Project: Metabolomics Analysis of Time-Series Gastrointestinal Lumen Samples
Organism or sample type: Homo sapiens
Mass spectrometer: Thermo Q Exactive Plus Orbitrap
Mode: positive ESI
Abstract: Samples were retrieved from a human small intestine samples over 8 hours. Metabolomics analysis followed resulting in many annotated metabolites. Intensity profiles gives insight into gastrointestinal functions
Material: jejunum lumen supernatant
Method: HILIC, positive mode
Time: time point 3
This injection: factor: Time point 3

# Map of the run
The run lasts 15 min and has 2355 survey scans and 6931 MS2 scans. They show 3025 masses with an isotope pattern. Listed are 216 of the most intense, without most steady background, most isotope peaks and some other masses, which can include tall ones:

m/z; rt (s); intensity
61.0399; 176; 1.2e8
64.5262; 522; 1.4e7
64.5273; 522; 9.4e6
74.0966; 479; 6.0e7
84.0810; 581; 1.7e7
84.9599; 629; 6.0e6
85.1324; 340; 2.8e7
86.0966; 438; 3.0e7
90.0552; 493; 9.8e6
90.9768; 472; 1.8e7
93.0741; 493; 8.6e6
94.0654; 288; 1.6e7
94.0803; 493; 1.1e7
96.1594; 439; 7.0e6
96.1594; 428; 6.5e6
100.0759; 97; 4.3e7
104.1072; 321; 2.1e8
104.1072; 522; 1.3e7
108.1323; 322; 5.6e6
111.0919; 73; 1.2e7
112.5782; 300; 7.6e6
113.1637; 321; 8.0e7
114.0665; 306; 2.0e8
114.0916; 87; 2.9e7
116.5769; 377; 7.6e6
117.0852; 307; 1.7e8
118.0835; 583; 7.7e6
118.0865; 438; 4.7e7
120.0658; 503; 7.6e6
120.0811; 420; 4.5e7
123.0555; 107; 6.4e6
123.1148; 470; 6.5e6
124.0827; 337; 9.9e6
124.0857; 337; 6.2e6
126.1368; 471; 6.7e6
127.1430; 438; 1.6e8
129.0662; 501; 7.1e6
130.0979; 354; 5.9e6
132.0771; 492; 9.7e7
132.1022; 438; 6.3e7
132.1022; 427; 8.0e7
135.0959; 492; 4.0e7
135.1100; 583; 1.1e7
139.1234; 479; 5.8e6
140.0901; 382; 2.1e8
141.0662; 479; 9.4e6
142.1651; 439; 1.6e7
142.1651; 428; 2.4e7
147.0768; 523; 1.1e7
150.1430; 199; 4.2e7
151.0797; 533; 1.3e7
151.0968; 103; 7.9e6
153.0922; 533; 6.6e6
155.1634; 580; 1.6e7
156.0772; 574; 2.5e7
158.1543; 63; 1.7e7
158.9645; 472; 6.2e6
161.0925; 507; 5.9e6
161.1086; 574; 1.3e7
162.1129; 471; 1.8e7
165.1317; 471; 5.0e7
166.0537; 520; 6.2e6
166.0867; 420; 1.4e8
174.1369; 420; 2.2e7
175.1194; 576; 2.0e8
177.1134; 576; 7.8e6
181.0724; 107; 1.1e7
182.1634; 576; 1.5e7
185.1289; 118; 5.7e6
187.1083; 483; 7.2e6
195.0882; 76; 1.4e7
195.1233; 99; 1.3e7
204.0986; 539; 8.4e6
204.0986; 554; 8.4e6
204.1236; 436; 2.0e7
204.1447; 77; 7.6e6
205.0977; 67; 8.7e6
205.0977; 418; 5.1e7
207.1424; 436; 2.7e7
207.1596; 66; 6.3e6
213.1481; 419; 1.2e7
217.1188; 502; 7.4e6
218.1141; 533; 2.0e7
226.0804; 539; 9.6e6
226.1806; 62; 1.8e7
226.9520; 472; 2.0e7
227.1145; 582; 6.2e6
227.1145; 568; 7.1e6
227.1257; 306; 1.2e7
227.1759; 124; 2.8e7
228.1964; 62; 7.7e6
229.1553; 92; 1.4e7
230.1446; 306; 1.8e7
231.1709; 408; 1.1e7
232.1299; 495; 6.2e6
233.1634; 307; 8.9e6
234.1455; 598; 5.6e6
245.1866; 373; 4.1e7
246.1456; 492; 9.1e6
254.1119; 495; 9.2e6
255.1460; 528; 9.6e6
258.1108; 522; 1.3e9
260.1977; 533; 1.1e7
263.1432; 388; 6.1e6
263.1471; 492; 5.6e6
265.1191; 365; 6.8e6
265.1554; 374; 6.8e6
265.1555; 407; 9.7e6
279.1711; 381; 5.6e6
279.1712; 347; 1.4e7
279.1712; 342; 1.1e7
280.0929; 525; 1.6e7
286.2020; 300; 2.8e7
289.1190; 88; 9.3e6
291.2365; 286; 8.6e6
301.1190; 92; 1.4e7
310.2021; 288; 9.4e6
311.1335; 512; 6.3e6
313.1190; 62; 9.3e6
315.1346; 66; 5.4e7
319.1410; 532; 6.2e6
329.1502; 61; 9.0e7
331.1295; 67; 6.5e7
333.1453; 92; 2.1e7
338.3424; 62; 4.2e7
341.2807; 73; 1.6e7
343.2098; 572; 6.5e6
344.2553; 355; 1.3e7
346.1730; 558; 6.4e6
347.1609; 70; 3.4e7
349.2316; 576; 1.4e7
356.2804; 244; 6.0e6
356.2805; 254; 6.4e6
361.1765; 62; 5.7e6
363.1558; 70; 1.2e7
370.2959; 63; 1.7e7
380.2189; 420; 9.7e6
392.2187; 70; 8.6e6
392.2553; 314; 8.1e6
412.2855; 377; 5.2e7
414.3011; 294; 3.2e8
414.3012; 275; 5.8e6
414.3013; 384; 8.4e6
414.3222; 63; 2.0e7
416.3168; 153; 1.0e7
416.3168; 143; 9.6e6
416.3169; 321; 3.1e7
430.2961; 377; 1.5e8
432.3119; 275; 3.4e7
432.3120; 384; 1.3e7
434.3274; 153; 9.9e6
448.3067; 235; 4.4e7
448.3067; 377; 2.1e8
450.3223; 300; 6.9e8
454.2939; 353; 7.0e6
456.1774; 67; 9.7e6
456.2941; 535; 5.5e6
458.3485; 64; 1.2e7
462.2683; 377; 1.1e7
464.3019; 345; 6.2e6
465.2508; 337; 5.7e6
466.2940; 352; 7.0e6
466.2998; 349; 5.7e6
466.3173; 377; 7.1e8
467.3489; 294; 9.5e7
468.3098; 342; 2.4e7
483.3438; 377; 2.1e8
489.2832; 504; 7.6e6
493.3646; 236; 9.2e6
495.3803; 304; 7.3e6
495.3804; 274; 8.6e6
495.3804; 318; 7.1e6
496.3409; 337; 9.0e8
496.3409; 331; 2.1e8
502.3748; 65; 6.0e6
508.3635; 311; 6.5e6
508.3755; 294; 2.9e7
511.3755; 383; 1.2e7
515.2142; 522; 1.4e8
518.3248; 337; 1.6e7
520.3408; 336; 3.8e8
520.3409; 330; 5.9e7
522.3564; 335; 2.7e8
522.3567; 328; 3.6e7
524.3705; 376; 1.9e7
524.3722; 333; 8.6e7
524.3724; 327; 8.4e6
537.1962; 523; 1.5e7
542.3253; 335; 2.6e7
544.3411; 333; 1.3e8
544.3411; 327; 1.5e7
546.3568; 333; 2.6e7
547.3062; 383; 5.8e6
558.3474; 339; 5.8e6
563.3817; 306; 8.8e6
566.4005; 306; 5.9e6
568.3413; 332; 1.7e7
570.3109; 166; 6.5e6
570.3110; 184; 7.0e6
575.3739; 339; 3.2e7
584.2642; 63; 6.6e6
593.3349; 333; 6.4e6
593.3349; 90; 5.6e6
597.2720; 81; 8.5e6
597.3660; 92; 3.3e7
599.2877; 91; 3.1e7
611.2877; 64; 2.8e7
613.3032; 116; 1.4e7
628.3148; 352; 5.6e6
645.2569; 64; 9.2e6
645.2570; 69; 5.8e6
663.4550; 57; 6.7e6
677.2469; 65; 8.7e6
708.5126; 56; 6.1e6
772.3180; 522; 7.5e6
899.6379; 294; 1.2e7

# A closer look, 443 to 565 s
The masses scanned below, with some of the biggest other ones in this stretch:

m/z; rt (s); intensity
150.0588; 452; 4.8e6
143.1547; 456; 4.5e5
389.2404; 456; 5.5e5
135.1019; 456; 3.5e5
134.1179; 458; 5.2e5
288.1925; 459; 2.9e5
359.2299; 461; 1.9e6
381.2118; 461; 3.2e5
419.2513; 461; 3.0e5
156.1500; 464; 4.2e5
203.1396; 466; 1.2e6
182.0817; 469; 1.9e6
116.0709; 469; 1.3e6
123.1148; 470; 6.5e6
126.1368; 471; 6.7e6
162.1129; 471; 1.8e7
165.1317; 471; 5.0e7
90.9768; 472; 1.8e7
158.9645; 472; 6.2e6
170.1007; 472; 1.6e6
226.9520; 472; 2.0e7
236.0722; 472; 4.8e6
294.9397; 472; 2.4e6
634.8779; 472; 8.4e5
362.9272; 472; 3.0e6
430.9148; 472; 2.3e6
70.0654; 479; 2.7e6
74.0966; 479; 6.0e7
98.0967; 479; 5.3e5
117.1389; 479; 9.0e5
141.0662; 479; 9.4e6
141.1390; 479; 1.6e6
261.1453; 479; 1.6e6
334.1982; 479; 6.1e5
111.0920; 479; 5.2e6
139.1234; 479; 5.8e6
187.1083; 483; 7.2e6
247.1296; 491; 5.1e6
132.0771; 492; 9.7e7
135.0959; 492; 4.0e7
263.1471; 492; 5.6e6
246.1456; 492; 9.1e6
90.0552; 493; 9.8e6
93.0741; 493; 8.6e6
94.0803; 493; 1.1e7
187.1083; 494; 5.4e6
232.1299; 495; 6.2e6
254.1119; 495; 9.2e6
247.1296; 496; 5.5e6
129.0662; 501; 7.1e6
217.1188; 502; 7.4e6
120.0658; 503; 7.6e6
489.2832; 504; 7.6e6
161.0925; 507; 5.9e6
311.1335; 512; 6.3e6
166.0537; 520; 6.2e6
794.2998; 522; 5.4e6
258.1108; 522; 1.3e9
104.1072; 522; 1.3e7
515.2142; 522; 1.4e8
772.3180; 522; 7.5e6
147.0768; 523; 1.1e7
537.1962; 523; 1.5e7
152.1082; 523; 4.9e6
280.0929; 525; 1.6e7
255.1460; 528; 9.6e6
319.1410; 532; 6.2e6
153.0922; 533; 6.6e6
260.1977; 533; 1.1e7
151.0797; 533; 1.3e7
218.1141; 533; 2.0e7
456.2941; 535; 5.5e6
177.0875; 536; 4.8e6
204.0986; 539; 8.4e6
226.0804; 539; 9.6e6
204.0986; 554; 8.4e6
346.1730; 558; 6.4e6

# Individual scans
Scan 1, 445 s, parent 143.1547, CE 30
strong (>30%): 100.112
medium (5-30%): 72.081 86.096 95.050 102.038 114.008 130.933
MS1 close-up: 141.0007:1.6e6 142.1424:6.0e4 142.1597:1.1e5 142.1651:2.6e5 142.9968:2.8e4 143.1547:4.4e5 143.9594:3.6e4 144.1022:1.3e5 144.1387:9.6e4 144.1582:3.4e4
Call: Composition C8H19N2+; not identified further. Confidence 0.99.
Annotated peaks: 72.081 C4H10N+ (loss of C4H9N) | 86.096 C5H12N+ (loss of C3H7N) | 100.112 C6H14N+ (loss of C2H5N)

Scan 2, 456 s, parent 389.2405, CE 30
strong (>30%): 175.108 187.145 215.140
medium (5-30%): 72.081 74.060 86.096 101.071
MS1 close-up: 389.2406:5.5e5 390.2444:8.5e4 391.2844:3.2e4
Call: C17H33N4O6+; most likely C17H32N4O6 as [M+H]+. No structure assigned. Confidence 0.94.
Annotated peaks: 72.081 C4H10N+ | 74.060 C3H8NO+ | 86.096 C5H12N+ | 101.071 C4H9N2O+ | 175.108 C7H15N2O3+ | 187.145 C9H19N2O2+ | 215.140 C10H19N2O3+

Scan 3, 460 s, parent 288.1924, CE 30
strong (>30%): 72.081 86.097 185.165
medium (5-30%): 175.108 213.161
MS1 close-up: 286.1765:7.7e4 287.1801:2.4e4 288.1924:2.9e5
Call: C13H26N3O4+; most likely C13H25N3O4 as [M+H]+. No structure assigned. Confidence 1.00.
Annotated peaks: 72.081 C4H10N+ | 86.097 C5H12N+ | 175.108 C7H15N2O3+ | 185.165 C10H21N2O+ | 213.161 C11H21N2O2+ (loss of C2H5NO2)
Possible structures for C13H25N3O4 [M+H]+ (probability): Ile-Val-Gly, CCC(C)C(N)C(=O)NC(C(=O)NCC(=O)O)C(C)C (0.43) | Val-Ile-Gly, CCC(C)C(NC(=O)C(N)C(C)C)C(=O)NCC(=O)O (0.04) | something else (0.53)

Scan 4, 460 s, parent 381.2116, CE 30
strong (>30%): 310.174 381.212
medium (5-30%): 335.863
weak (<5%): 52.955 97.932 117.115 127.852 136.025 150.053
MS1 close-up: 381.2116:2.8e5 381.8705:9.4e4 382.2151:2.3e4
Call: C16H30N4NaO5+; most likely C16H30N4O5 as [M+Na]+. No structure assigned. This ion alone may not settle the call. Confidence 0.93.
Annotated peaks: 150.053 C6H9NNaO2+ | 310.174 C13H25N3NaO4+ (loss of C3H5NO) | 381.212 precursor

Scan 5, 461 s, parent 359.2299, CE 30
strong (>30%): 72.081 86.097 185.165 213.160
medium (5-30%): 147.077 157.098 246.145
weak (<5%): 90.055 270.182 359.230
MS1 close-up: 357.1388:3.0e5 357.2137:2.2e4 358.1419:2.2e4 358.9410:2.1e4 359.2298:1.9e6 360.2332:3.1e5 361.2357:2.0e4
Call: Comes out with scan 4, and together they fit one molecule, C16H30N4O5, as [M+Na]+ there and [M+H]+ here. The ion is then C16H31N4O5+.
Annotated peaks: 72.081 C4H10N+ | 86.097 C5H12N+ | 147.077 C5H11N2O3+ | 157.098 C7H13N2O2+ | 185.165 C10H21N2O+ | 213.160 C11H21N2O2+ | 246.145 C10H20N3O4+ | 359.230 precursor

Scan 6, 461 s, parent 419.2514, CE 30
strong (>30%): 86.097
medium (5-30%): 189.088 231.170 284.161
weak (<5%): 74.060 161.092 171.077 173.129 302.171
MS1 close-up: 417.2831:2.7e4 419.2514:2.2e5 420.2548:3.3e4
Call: C18H35N4O7+; most likely C18H34N4O7 as [M+H]+. No structure assigned. Confidence 0.94.
Annotated peaks: 86.097 C5H12N+ | 161.092 C6H13N2O3+ | 171.077 C7H11N2O3+ | 173.129 C8H17N2O2+ | 189.088 C7H13N2O4+ | 231.170 C11H23N2O3+ | 284.161 C13H22N3O4+
Possible structures for C18H34N4O7 [M+H]+ (probability): CC(C)CC(NC(=O)C(CO)NC(=O)C(N)C(C)O)C(=O)NC(C(=O)O)C(C)C (in silico) (0.06) | CCC(C)C(NC(=O)C(CO)NC(=O)C(N)C(C)O)C(=O)NC(C(=O)O)C(C)C (in silico) (0.05) | something else (0.89)

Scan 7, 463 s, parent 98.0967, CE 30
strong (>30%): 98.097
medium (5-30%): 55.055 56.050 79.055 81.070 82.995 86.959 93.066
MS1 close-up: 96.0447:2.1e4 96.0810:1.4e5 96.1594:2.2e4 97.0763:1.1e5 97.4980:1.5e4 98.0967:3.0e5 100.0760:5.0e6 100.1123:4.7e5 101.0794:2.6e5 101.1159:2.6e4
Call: Composition C6H12N+; not identified further. Confidence 0.99.
Annotated peaks: 55.055 C4H7+ (loss of C2H5N) | 56.050 C3H6N+ (loss of C3H6) | 81.070 C6H9+ (loss of NH3) | 98.097 precursor

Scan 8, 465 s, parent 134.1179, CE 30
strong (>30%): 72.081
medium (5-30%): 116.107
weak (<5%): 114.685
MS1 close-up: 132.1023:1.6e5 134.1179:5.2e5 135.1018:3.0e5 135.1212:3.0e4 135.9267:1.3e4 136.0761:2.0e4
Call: C6H16NO2+; most likely C6H15NO2 as [M+H]+. No structure assigned. Confidence 0.98.
Annotated peaks: 72.081 C4H10N+ (loss of C2H6O2) | 116.107 C6H14NO+ (loss of H2O)

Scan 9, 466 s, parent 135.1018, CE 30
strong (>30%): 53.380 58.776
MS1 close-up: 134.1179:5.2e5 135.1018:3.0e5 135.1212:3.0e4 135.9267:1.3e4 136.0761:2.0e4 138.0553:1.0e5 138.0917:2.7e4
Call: Composition C6H15O3+; not identified further. This scan alone may not settle the call. Much of the strong signal is not assigned to this ion.

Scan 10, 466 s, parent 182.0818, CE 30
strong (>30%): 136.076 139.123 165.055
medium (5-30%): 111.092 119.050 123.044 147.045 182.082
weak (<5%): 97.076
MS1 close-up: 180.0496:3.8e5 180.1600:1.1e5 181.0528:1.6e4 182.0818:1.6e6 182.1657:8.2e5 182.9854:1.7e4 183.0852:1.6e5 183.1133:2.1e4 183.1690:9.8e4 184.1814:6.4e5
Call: Neutral formula C9H11NO3 ([M+H]+); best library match Tyrosine, SMILES NC(Cc1ccc(O)cc1)C(=O)O.
Annotated peaks: 119.050 C8H7O+ (loss of CH5NO2) | 123.044 C7H7O2+ (loss of C2H5NO) | 136.076 C8H10NO+ (loss of CH2O2) | 147.045 C9H7O2+ (loss of H2O + NH3) | 165.055 C9H9O3+ (loss of NH3) | 182.082 precursor

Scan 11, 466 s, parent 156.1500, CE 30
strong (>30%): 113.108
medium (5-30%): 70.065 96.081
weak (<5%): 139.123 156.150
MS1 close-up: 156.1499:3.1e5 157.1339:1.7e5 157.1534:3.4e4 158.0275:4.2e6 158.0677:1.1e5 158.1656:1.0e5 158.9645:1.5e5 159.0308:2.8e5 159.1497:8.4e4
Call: C8H18N3+; most likely C8H17N3 as [M+H]+. No structure assigned. Confidence 0.88.
Annotated peaks: 70.065 C4H8N+ (loss of C4H10N2) | 96.081 C6H10N+ (loss of C2H8N2) | 113.108 C6H13N2+ (loss of C2H5N) | 139.123 C8H15N2+ (loss of NH3) | 156.150 precursor
Possible structures for C8H17N3 [M+H]+ (probability): 1-[2-(aziridin-1-yl)ethyl]piperazine, C1CN(CCN2CC2)CCN1 (0.10) | something else (0.90)

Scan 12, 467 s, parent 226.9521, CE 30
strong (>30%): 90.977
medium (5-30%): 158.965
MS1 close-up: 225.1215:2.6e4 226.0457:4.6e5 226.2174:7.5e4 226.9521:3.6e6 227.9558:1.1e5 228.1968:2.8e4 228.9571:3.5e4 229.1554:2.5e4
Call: Reads as salt cluster ion. Confidence 0.97.

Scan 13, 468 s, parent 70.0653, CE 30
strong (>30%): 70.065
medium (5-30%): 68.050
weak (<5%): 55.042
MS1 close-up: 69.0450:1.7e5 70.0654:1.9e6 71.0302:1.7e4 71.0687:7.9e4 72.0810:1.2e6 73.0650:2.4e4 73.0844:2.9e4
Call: Composition C4H8N+; not identified further.

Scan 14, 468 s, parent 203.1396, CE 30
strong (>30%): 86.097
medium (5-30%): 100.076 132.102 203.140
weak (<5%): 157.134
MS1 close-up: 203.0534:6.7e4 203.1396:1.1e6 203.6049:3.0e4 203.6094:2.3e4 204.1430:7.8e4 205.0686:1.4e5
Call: Composition C9H19N2O3+; not identified further. Confidence 1.00.
Annotated peaks: 86.097 C5H12N+ | 100.076 C5H10NO+ | 132.102 C6H14NO2+ (loss of C3H5NO) | 157.134 C8H17N2O+ (loss of CH2O2) | 203.140 precursor
Possible structures for C9H18N2O3 [M+H]+ (probability): Ala-Ile, CCC(C)C(NC(=O)C(C)N)C(=O)O (0.08) | Ala-Leu, CC(C)CC(NC(=O)C(C)N)C(=O)O (0.04) | something else (0.88)

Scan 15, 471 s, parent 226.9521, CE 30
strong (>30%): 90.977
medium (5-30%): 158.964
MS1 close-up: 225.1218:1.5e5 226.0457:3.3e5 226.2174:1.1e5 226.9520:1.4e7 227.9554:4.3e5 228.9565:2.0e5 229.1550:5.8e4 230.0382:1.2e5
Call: Reads as salt cluster ion. Confidence 0.97.

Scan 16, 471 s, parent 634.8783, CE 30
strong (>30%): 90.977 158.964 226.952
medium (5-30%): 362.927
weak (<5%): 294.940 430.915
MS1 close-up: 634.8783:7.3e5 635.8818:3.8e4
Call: Reads as salt cluster ion. Confidence 0.80.

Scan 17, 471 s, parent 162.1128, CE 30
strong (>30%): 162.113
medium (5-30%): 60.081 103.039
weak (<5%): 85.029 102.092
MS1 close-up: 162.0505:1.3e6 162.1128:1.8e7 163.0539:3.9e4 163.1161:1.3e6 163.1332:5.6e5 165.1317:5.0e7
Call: Composition C7H16NO3+; not identified further. Confidence 1.00.
Annotated peaks: 60.081 C3H10N+ | 85.029 C4H5O2+ | 102.092 C5H12NO+ (loss of C2H4O2) | 103.039 C4H7O3+ (loss of C3H9N) | 162.113 precursor

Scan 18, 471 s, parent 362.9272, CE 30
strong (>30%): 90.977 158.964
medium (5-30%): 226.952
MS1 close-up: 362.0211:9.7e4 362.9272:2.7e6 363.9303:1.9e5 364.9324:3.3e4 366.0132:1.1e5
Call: Reads as salt cluster ion. Confidence 0.80.

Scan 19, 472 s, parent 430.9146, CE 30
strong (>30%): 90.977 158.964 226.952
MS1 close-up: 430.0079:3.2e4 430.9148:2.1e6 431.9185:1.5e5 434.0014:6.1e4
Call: Reads as salt cluster ion. Confidence 0.84.

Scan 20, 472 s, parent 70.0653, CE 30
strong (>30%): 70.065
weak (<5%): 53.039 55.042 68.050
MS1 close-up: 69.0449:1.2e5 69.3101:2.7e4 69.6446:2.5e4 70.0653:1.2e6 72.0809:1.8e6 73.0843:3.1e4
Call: Composition C4H8N+; not identified further.

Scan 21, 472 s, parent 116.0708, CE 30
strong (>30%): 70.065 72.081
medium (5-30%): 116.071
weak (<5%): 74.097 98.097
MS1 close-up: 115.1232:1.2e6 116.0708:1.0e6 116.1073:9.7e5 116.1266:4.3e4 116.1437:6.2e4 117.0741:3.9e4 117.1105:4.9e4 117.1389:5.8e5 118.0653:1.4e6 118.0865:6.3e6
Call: [M+H]+ of C5H9NO2, probably Proline, O=C(O)C1CCCN1. Confidence 0.85. Likely class: Carboxylic acids and derivatives. The spectrum may be mixed.
Annotated peaks: 70.065 C4H8N+ pyrrolinium (proline/pyrrolidine immonium) | 72.081 C4H10N+ (loss of CO2) | 116.071 precursor
Possible structures for C5H9NO2 [M+H]+ (probability): Proline, O=C(O)C1CCCN1 (0.85) | something else (0.15)

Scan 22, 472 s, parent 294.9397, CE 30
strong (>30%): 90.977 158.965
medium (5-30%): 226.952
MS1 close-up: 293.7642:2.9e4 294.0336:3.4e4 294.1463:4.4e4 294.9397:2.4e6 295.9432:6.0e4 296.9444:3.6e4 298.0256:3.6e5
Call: Reads as salt cluster ion. Confidence 0.80.

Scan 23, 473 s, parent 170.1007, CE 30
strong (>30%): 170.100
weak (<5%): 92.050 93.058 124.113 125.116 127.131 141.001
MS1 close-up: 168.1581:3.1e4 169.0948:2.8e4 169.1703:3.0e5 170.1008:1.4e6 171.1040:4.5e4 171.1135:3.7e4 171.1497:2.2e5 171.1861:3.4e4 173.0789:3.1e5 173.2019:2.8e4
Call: Fragments with one fitting formula: 124.113 C8H14N+.

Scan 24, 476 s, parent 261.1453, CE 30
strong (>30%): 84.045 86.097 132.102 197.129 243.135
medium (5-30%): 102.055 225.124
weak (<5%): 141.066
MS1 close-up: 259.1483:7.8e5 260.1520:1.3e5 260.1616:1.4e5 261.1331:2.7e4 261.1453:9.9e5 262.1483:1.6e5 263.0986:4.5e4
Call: C11H21N2O5+; most likely C11H20N2O5 as [M+H]+. No structure assigned. Confidence 0.97.
Annotated peaks: 84.045 C4H6NO+ | 86.097 C5H12N+ | 102.055 C4H8NO2+ | 132.102 C6H14NO2+ | 197.129 C10H17N2O2+ (loss of CH2O2 + H2O) | 225.124 C11H17N2O3+ (loss of 2 H2O) | 243.135 C11H19N2O4+ (loss of H2O)
Possible structures for C11H20N2O5 [M+H]+ (probability): Glu-Leu, CC(C)CC(NC(=O)C(N)CCC(=O)O)C(=O)O (0.50) | glutamylisoleucine, CCC(C)C(NC(=O)C(N)CCC(=O)O)C(=O)O (0.04) | something else (0.46)

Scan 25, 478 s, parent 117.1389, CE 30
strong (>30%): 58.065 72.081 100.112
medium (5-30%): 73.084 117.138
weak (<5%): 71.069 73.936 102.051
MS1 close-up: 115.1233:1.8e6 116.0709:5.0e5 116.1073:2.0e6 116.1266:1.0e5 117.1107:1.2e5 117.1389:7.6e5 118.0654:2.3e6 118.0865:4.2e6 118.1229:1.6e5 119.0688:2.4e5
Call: C6H17N2+; most likely C6H16N2 as [M+H]+. No structure assigned. Confidence 0.98.
Annotated peaks: 58.065 C3H8N+ (loss of C3H9N) | 72.081 C4H10N+ (loss of C2H7N) | 100.112 C6H14N+ (loss of NH3) | 117.138 precursor

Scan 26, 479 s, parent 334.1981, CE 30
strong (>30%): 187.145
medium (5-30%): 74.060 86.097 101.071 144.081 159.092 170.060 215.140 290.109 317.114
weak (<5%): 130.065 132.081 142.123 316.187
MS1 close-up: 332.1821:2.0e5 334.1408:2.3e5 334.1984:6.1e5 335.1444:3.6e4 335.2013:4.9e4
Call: C14H28N3O6+; most likely C14H27N3O6 as [M+H]+. No structure assigned. Confidence 0.96.
Annotated peaks: 74.060 C3H8NO+ | 86.097 C5H12N+ | 101.071 C4H9N2O+ | 130.065 C9H8N+ | 142.123 C8H16NO+ | 144.081 C10H10N+ | 159.092 C10H11N2+ | 170.060 C11H8NO+ | 187.145 C9H19N2O2+ | 215.140 C10H19N2O3+
Possible structures for C14H27N3O6 [M+H]+ (probability): Thr-Leu-Thr, CC(C)CC(NC(=O)C(N)C(C)O)C(=O)NC(C(=O)O)C(C)O (0.19) | Thr-Ile-Thr, CCC(C)C(NC(=O)C(N)C(C)O)C(=O)NC(C(=O)O)C(C)O (0.11) | something else (0.70)

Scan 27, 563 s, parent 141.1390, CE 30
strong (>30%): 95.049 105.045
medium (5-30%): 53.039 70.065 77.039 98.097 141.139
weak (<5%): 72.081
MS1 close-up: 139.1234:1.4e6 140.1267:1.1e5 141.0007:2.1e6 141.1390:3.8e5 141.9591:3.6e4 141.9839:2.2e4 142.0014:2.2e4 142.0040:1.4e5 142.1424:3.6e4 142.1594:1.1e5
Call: C8H17N2+; most likely C8H16N2 as [M+H]+. No structure assigned. Much of the strong signal is not assigned to this ion. The spectrum may be mixed.

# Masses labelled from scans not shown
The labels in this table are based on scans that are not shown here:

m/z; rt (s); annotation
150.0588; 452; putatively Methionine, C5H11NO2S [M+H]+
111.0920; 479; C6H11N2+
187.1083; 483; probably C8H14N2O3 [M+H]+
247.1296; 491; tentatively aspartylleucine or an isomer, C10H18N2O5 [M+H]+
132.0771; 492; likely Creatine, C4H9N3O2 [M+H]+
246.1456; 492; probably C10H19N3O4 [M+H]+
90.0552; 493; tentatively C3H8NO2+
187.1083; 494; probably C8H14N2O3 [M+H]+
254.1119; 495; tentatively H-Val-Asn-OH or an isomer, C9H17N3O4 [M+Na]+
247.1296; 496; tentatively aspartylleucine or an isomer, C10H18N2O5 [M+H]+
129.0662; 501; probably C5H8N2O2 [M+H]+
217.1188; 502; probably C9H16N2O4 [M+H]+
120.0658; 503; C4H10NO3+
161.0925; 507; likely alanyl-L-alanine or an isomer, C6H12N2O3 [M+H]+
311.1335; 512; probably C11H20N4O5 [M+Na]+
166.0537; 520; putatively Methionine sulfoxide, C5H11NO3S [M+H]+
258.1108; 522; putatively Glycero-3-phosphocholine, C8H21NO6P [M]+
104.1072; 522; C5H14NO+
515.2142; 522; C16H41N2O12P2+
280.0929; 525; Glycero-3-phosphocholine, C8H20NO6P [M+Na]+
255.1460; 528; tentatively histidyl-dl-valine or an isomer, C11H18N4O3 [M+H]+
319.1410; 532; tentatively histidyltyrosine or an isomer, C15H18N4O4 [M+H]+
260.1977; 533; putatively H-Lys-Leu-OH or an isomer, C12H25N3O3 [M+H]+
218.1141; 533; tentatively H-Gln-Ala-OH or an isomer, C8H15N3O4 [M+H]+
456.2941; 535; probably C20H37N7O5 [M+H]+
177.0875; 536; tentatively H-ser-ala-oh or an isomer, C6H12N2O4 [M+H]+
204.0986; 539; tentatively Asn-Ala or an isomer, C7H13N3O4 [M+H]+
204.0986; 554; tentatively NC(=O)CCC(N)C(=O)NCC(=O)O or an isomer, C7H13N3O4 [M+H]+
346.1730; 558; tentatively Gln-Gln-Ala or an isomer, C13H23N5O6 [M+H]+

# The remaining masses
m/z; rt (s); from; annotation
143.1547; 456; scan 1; C8H19N2+
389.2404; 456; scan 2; probably C17H32N4O6 [M+H]+
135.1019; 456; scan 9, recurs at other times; probably C6H15O3+ (the spectrum may be mixed) (perhaps background, or a peak's tail)
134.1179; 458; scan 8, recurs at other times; probably C6H15NO2 [M+H]+ (perhaps background, or a peak's tail)
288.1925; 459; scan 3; probably C13H25N3O4 [M+H]+
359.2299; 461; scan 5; probably C16H30N4O5 [M+H]+
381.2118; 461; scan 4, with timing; probably [M+Na]+ of the molecule that gives 359.2299 (C16H30N4O5)
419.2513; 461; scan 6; probably C18H34N4O7 [M+H]+
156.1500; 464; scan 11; probably C8H17N3 [M+H]+
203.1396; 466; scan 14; C9H19N2O3+
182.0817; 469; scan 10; putatively Tyrosine, C9H11NO3 [M+H]+
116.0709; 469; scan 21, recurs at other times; likely Proline, C5H9NO2 [M+H]+ (the spectrum may be mixed) (perhaps background, or a peak's tail)
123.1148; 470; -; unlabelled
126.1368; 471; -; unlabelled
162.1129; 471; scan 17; C7H16NO3+
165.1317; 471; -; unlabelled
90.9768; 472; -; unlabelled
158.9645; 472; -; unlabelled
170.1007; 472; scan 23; unlabelled
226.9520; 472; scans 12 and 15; probably a salt cluster ion
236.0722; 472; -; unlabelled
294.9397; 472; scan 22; probably a salt cluster ion
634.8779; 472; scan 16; probably a salt cluster ion
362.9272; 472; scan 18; probably a salt cluster ion
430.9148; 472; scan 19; probably a salt cluster ion
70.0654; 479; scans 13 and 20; probably C4H8N+
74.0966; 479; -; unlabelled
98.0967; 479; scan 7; C6H12N+
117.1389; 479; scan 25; probably C6H16N2 [M+H]+
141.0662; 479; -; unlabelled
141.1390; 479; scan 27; probably C8H16N2 [M+H]+ (the spectrum may be mixed)
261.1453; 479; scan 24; probably C11H20N2O5 [M+H]+
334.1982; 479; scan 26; probably C14H27N3O6 [M+H]+
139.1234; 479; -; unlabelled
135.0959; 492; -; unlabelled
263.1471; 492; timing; probably [2M+H]+ of the molecule that gives 132.0771 (likely Creatine)
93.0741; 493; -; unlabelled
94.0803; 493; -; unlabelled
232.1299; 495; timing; probably [M+H]+ of the molecule that gives 254.1119 (tentatively H-Val-Asn-OH or an isomer)
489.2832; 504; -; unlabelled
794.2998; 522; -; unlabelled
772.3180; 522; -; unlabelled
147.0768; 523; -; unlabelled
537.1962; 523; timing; probably [2M+Na]+ of the molecule that gives 280.0929 (Glycero-3-phosphocholine)
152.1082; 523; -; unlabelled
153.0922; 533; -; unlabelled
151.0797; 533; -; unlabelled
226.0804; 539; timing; probably [M+Na]+ of the molecule that gives 204.0986 (tentatively Asn-Ala or an isomer)

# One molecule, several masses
- At 461 s, 2 masses probably come from one molecule, C16H30N4O5: 359.2299 [M+H]+ and 381.2118 [M+Na]+.
- At 492 s, 2 masses probably come from one molecule, likely Creatine (C4H9N3O2): 132.0771 [M+H]+ and 263.1471 [2M+H]+.
- At 495 s, 2 masses probably come from one molecule, tentatively H-Val-Asn-OH or an isomer (C9H17N3O4): 254.1119 [M+Na]+ and 232.1299 [M+H]+.
- At 525 s, 2 masses probably come from one molecule, Glycero-3-phosphocholine (C8H20NO6P): 280.0929 [M+Na]+ and 537.1962 [2M+Na]+.
- At 539 s, 2 masses probably come from one molecule, tentatively Asn-Ala or an isomer (C7H13N3O4): 204.0986 [M+H]+ and 226.0804 [M+Na]+.